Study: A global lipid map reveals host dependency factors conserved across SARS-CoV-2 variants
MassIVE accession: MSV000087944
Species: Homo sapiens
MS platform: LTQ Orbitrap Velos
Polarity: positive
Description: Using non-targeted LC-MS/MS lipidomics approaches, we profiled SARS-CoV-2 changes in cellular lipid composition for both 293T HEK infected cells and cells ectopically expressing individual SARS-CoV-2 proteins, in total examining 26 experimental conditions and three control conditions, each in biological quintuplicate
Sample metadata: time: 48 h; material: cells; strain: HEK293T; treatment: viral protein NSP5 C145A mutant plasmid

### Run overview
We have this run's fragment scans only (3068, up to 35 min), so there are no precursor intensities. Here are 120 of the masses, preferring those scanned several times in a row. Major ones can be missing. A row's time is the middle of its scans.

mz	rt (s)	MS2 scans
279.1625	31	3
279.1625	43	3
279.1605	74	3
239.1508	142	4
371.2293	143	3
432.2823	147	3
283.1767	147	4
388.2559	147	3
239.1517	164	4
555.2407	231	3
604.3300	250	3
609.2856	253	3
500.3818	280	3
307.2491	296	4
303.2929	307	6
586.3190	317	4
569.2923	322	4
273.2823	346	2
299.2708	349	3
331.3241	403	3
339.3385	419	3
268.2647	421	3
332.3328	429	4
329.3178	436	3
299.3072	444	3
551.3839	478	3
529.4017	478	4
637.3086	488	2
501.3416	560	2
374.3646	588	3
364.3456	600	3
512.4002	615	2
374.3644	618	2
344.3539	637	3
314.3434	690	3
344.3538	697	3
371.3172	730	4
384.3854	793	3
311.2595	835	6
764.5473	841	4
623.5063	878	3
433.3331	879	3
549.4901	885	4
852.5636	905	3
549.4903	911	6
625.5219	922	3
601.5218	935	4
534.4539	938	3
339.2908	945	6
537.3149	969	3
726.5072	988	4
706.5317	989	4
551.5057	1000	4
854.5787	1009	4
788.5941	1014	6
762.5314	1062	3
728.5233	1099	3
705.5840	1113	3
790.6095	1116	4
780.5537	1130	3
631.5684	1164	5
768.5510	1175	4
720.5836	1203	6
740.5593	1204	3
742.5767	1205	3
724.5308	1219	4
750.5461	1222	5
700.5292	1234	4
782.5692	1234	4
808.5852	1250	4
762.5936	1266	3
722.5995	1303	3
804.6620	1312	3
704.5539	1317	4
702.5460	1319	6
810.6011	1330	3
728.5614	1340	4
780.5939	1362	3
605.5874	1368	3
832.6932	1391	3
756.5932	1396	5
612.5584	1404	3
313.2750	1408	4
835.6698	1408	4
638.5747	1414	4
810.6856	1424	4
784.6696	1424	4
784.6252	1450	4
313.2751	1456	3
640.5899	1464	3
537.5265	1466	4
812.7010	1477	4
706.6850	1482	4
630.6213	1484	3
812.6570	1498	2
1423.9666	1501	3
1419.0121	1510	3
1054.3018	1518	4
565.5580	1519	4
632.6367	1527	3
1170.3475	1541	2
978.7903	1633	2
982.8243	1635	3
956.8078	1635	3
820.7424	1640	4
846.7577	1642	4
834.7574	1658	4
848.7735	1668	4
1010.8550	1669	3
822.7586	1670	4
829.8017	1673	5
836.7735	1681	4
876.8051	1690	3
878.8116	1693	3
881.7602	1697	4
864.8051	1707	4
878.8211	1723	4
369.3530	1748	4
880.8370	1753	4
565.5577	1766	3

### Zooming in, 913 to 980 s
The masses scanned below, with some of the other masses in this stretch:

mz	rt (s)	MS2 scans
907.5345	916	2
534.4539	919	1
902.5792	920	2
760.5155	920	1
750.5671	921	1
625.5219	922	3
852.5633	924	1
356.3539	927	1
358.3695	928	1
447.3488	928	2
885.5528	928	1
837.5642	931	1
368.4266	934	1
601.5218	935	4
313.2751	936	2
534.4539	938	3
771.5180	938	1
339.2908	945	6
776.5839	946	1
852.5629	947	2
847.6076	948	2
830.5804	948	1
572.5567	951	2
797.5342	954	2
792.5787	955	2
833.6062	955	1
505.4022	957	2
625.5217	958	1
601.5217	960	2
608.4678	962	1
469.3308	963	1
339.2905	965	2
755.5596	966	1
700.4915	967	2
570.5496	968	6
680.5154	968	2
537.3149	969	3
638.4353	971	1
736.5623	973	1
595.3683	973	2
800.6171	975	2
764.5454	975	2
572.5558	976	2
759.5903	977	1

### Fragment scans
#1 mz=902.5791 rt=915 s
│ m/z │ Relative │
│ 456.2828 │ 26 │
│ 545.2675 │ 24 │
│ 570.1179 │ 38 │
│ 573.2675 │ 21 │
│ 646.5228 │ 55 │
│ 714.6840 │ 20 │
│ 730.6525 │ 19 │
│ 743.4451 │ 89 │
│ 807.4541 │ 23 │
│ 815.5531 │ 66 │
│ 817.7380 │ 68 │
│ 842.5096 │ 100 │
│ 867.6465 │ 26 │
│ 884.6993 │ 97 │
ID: Tentative composition C47H85NO13P+.

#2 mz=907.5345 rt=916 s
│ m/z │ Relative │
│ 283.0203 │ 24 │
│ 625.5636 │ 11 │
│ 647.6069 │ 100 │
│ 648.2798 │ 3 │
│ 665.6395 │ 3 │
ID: Tentative composition C47H81NaO13P+. This ion alone may not settle the call.

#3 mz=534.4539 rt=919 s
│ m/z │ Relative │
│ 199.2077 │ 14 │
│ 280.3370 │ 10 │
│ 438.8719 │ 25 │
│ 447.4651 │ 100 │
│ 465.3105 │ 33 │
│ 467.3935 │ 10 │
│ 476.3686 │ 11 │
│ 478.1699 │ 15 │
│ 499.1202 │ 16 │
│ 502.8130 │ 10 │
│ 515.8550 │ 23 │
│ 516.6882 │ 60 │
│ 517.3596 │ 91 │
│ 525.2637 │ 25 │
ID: Tentative composition C33H60NO4+. A better scan would help confirm this. Some main peaks are unassigned, so the spectrum may be mixed.

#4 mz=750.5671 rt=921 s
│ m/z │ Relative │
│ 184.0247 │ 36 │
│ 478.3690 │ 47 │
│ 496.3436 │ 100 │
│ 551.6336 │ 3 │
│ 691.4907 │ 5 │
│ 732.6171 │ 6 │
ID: Tentative composition C40H81NO9P+.
Fragment ions: 184.0247 = C7H6NO5+ | 478.3690 = C25H53NO5P+ | 496.3436 = C24H51NO7P+

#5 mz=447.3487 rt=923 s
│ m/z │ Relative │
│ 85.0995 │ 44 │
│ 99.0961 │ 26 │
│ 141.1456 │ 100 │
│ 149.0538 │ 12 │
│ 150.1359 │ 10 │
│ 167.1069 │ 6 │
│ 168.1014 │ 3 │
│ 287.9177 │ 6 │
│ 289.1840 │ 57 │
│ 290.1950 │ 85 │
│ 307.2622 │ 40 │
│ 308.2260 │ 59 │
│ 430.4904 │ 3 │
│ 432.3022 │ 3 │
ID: Tentative composition C28H47O4+. A better scan would help confirm this. Some main peaks are unassigned, so the spectrum may be mixed.

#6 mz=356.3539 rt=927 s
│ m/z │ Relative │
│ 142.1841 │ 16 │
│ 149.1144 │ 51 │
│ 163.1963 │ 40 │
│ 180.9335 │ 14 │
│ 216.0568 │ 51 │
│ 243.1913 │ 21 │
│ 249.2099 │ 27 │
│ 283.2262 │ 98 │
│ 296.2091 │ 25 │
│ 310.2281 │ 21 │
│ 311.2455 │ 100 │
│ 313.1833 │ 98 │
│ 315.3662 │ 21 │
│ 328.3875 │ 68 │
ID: Tentative composition C22H46NO2+. Some main peaks are unassigned, so the spectrum may be mixed.

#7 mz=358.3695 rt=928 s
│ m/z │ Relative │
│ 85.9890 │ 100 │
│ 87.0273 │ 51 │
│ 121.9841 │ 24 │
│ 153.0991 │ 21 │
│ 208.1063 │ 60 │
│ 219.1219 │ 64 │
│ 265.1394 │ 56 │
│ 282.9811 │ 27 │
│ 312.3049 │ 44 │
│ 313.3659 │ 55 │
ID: Tentative composition C22H48NO2+. Some main peaks are unassigned, so the spectrum may be mixed.

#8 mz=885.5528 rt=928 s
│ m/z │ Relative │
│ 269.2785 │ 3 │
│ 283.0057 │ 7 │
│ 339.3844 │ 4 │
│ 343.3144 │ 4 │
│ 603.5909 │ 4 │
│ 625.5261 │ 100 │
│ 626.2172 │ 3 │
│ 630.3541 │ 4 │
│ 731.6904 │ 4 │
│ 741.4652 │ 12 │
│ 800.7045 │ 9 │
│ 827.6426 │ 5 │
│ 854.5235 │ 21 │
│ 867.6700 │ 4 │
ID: Tentative composition C47H82O13P+.

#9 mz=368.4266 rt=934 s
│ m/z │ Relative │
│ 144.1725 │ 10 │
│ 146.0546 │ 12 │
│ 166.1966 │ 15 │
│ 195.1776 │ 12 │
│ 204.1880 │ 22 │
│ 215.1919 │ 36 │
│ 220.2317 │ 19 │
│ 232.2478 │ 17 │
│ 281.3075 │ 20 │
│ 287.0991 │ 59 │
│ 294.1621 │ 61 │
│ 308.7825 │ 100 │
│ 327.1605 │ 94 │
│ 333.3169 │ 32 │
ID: Tentative composition C25H54N+. Some main peaks are unassigned, so the spectrum may be mixed.

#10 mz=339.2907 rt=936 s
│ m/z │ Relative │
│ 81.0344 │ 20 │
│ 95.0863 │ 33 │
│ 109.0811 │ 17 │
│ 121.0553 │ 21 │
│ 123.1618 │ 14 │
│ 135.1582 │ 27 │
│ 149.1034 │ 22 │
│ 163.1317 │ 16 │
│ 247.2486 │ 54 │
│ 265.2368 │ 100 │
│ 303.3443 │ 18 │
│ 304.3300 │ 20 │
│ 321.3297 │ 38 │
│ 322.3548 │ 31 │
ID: Tentative composition C21H39O3+. Some main peaks are unassigned, so the spectrum may be mixed.

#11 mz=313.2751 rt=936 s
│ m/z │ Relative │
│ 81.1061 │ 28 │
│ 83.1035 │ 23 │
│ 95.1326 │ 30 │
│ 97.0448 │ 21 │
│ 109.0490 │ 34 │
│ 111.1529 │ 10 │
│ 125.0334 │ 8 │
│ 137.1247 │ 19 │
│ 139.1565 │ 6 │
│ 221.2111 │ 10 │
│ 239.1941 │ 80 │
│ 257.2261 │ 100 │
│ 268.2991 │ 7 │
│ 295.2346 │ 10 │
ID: The ion is C19H37O3+. A better scan would help confirm this. Some main peaks are unassigned, so the spectrum may be mixed.

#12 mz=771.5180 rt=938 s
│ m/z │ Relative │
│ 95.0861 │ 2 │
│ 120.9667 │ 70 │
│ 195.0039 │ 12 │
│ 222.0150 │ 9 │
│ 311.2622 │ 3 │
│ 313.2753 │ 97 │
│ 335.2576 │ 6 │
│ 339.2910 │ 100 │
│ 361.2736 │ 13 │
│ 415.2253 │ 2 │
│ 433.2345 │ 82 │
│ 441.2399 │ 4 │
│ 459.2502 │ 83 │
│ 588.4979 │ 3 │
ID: Tentative composition C40H77NaO10P+.
Fragment ions: 195.0039 = C3H9NaO6P+ | 313.2753 = C19H37O3+ | 335.2576 = C19H36NaO3+ | 339.2910 = C21H39O3+ | 361.2736 = C21H38NaO3+ | 433.2345 = C19H39NaO7P+ | 459.2502 = C21H41NaO7P+

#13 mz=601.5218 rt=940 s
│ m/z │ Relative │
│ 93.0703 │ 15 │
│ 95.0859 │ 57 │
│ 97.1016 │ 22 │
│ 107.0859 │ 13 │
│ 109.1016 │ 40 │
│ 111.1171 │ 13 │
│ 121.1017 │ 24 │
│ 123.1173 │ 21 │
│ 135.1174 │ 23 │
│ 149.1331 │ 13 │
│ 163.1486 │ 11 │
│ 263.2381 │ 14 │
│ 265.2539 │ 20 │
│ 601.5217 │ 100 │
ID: C39H69O4+; most likely C39H70O5 as [M+H-H2O]+. No structure assigned.
Fragment ions: 93.0703 = C7H9+ | 95.0859 = C7H11+ | 97.1016 = C7H13+ | 107.0859 = C8H11+ | 109.1016 = C8H13+ | 111.1171 = C8H15+ | 121.1017 = C9H13+ | 123.1173 = C9H15+ | 135.1174 = C10H15+ | 149.1331 = C11H17+ | 163.1486 = C12H19+ | 263.2381 = C18H31O+ | 265.2539 = C18H33O+ | 601.5217 = C39H69O4+ (precursor)

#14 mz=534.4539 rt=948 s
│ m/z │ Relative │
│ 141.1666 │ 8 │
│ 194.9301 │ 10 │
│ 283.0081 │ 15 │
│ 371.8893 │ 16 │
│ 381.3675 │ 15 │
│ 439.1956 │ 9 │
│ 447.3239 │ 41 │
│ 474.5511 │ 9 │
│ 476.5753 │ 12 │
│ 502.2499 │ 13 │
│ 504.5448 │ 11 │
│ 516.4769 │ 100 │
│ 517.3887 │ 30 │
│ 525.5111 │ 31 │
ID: Tentative composition C33H60NO4+. A better scan would help confirm this. Some main peaks are unassigned, so the spectrum may be mixed.

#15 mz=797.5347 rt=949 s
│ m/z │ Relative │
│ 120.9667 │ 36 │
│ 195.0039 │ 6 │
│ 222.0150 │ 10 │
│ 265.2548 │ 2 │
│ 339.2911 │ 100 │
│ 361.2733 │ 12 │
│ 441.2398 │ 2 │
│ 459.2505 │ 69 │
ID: Tentative composition C42H79NaO10P+.
Fragment ions: 195.0039 = C3H9NaO6P+ | 339.2911 = C21H39O3+ | 361.2733 = C21H38NaO3+ | 459.2505 = C21H41NaO7P+

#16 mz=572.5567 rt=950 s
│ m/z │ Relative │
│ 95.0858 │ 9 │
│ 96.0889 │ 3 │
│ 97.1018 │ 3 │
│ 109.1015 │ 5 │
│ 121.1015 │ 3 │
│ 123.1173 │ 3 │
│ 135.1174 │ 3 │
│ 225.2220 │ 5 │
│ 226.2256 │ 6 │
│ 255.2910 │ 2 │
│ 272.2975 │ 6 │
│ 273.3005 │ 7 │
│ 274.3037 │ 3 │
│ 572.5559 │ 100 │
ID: By mass alone: 135.1174 C10H15+, 123.1173 C9H15+, 121.1015 C9H13+, 109.1015 C8H13+, 97.1018 C7H13+, 95.0858 C7H11+. Formula: undetermined. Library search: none.

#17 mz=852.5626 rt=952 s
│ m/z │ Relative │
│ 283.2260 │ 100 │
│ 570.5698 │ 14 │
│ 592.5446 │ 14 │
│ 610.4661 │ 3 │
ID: Tentative composition C43H83NO13P+. A better scan would help confirm this.

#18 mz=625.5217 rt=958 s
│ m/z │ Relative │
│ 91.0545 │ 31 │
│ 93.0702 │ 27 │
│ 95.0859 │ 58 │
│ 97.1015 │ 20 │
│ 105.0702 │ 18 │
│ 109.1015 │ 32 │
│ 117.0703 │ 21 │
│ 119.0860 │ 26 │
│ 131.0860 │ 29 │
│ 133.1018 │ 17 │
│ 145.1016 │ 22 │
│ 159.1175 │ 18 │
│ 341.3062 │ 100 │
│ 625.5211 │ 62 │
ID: Tentative composition C41H69O4+.
Fragment ions: 91.0545 = C7H7+ | 93.0702 = C7H9+ | 95.0859 = C7H11+ | 97.1015 = C7H13+ | 105.0702 = C8H9+ | 109.1015 = C8H13+ | 117.0703 = C9H9+ | 119.0860 = C9H11+ | 131.0860 = C10H11+ | 133.1018 = C10H13+ | 145.1016 = C11H13+ | 159.1175 = C12H15+ | 341.3062 = C21H41O3+ | 625.5211 = C41H69O4+ (precursor)

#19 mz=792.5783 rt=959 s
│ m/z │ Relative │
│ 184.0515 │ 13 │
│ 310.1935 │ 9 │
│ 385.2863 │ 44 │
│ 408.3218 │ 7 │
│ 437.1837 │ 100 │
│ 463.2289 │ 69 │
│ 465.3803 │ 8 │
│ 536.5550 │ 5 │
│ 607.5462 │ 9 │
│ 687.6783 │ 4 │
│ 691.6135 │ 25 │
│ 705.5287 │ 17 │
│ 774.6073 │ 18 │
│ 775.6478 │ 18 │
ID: Tentative composition C42H83NO10P+.

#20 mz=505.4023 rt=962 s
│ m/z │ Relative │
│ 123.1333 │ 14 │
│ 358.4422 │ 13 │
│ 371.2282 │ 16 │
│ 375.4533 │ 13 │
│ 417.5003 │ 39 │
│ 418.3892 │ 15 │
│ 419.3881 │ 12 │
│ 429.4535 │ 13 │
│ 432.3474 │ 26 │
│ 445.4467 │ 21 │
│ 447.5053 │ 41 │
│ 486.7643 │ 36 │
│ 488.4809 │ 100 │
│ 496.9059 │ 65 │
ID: Tentative composition C30H53N2O4+. A better scan would help confirm this. Some main peaks are unassigned, so the spectrum may be mixed.

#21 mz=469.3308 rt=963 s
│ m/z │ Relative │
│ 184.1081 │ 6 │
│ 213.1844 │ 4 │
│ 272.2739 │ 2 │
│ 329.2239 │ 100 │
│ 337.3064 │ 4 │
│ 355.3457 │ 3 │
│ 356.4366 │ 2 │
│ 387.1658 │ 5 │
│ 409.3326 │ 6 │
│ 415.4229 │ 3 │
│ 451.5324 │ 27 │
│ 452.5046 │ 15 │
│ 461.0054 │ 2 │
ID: Tentative composition C28H46NaO4+. This ion alone may not settle the call.

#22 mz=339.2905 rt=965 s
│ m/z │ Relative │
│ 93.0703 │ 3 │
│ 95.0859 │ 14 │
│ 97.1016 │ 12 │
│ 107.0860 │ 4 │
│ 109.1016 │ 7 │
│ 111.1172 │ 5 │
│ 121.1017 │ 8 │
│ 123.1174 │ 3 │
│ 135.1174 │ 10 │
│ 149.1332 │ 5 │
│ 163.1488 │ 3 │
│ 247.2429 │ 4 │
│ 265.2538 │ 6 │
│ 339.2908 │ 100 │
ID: C21H39O3+; most likely C21H40O4 as [M+H-H2O]+. No structure assigned.
Fragment ions: 93.0703 = C7H9+ | 95.0859 = C7H11+ | 97.1016 = C7H13+ | 107.0860 = C8H11+ | 109.1016 = C8H13+ | 111.1172 = C8H15+ | 121.1017 = C9H13+ | 123.1174 = C9H15+ | 135.1174 = C10H15+ | 149.1332 = C11H17+ | 163.1488 = C12H19+ | 247.2429 = C18H31+ (loss of C3H8O3) | 265.2538 = C18H33O+ (loss of C3H6O2) | 339.2908 = C21H39O3+ (precursor)

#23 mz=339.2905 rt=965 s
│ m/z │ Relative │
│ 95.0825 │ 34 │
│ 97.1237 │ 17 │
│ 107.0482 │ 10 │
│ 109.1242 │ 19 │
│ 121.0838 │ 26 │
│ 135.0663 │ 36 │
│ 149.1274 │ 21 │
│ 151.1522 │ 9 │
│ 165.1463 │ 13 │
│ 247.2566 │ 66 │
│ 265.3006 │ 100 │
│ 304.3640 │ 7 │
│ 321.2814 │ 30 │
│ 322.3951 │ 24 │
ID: The ion is C21H39O3+. A better scan would help confirm this. Some main peaks are unassigned, so the spectrum may be mixed.

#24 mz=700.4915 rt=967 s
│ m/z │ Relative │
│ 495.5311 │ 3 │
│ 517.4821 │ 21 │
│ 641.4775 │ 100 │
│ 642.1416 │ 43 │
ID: Tentative composition C36H72NNaO8P+.

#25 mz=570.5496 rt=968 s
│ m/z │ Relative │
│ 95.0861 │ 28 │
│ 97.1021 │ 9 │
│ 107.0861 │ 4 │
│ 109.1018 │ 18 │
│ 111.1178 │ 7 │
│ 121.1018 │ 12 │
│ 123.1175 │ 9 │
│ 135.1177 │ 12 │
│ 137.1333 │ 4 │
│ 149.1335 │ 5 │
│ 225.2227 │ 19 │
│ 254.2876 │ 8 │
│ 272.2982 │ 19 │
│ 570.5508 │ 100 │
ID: By mass alone: 149.1335 C11H17+, 137.1333 C10H17+, 135.1177 C10H15+, 123.1175 C9H15+, 121.1018 C9H13+, 111.1178 C8H15+, 109.1018 C8H13+, 107.0861 C8H11+, 97.1021 C7H13+, 95.0861 C7H11+. Formula: undetermined. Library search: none.

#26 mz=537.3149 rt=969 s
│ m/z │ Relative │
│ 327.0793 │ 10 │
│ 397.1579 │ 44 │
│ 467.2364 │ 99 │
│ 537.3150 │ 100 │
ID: Tentative composition C33H46O4P+.
Ranked candidates for C33H45O4P [M+H]+: tris[4-(2-methylbutan-2-yl)phenyl] phosphate, CCC(C)(C)c1ccc(OP(=O)(Oc2ccc(C(C)(C)CC)cc2)Oc2ccc(C(C)(C)CC)cc2)cc1: 36% | tris[2-(2-methylbutan-2-yl)phenyl] phosphate, CCC(C)(C)c1ccccc1OP(=O)(Oc1ccccc1C(C)(C)CC)Oc1ccccc1C(C)(C)CC: 10% | tris(2-pentylphenyl) phosphate, CCCCCc1ccccc1OP(=O)(Oc1ccccc1CCCCC)Oc1ccccc1CCCCC: 4% | tris(4-pentylphenyl) phosphate, CCCCCc1ccc(OP(=O)(Oc2ccc(CCCCC)cc2)Oc2ccc(CCCCC)cc2)cc1: 4% | none of these: 46%
Fragment ions: 327.0793 = C18H16O4P+ | 397.1579 = C23H26O4P+ | 467.2364 = C28H36O4P+ (loss of C5H10) | 537.3150 = C33H46O4P+ (precursor)

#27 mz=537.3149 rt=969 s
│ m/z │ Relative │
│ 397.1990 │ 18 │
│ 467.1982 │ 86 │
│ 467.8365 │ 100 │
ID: Tentative composition C33H46O4P+. A better scan would help confirm this. Some main peaks are unassigned, so the spectrum may be mixed.

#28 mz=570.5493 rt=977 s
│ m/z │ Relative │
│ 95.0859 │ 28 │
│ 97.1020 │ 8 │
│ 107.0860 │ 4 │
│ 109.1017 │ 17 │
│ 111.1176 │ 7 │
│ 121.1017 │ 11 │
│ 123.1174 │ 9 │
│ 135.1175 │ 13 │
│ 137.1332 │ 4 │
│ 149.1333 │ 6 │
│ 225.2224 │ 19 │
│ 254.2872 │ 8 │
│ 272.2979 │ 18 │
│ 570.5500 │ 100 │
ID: By mass alone: 149.1333 C11H17+, 137.1332 C10H17+, 135.1175 C10H15+, 123.1174 C9H15+, 121.1017 C9H13+, 111.1176 C8H15+, 109.1017 C8H13+, 107.0860 C8H11+, 97.1020 C7H13+, 95.0859 C7H11+. Formula: undetermined. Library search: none.

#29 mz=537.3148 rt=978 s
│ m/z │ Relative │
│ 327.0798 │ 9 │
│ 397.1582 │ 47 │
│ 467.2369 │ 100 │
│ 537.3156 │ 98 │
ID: Tentative composition C33H46O4P+.
Ranked candidates for C33H45O4P [M+H]+: tris[4-(2-methylbutan-2-yl)phenyl] phosphate, CCC(C)(C)c1ccc(OP(=O)(Oc2ccc(C(C)(C)CC)cc2)Oc2ccc(C(C)(C)CC)cc2)cc1: 36% | tris[2-(2-methylbutan-2-yl)phenyl] phosphate, CCC(C)(C)c1ccccc1OP(=O)(Oc1ccccc1C(C)(C)CC)Oc1ccccc1C(C)(C)CC: 10% | tris(2-pentylphenyl) phosphate, CCCCCc1ccccc1OP(=O)(Oc1ccccc1CCCCC)Oc1ccccc1CCCCC: 4% | tris(4-pentylphenyl) phosphate, CCCCCc1ccc(OP(=O)(Oc2ccc(CCCCC)cc2)Oc2ccc(CCCCC)cc2)cc1: 4% | none of these: 46%
Fragment ions: 327.0798 = C18H16O4P+ | 397.1582 = C23H26O4P+ | 467.2369 = C28H36O4P+ (loss of C5H10) | 537.3156 = C33H46O4P+ (precursor)

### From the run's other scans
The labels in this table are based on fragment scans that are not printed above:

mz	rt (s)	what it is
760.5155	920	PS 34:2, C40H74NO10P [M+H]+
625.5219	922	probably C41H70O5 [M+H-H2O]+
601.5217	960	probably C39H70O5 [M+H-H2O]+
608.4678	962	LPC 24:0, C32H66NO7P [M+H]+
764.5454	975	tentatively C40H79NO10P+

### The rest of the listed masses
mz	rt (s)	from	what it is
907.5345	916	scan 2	tentatively C47H81NaO13P+
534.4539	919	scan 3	tentatively C33H60NO4+ (the spectrum may be mixed)
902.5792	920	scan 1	tentatively C47H85NO13P+
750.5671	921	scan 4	tentatively C40H81NO9P+
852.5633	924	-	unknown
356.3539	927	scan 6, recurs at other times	tentatively C22H46NO2+ (the spectrum may be mixed) (perhaps background, or a peak's tail)
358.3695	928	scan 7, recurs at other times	tentatively C22H48NO2+ (the spectrum may be mixed) (perhaps background, or a peak's tail)
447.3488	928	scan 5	tentatively C28H47O4+ (the spectrum may be mixed)
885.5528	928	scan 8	tentatively C47H82O13P+
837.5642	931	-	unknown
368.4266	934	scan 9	tentatively C25H54N+ (the spectrum may be mixed)
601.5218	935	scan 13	probably C39H70O5 [M+H-H2O]+
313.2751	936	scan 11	probably C19H37O3+ (the spectrum may be mixed)
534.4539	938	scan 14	tentatively C33H60NO4+ (the spectrum may be mixed)
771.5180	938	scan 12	tentatively C40H77NaO10P+
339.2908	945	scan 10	tentatively C21H39O3+ (the spectrum may be mixed)
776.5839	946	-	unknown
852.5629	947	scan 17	tentatively C43H83NO13P+
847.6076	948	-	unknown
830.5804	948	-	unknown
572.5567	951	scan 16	unknown
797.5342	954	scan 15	tentatively C42H79NaO10P+
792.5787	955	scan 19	tentatively C42H83NO10P+
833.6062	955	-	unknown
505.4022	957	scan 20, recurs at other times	tentatively C30H53N2O4+ (the spectrum may be mixed) (perhaps background, or a peak's tail)
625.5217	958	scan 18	tentatively C41H69O4+
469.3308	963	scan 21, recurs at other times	tentatively C28H46NaO4+ (perhaps background, or a peak's tail)
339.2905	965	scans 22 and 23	probably C21H40O4 [M+H-H2O]+
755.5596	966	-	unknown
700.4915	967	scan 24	tentatively C36H72NNaO8P+
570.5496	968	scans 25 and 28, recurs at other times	unknown (perhaps background, or a peak's tail)
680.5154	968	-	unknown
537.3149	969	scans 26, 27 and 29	tentatively C33H46O4P+
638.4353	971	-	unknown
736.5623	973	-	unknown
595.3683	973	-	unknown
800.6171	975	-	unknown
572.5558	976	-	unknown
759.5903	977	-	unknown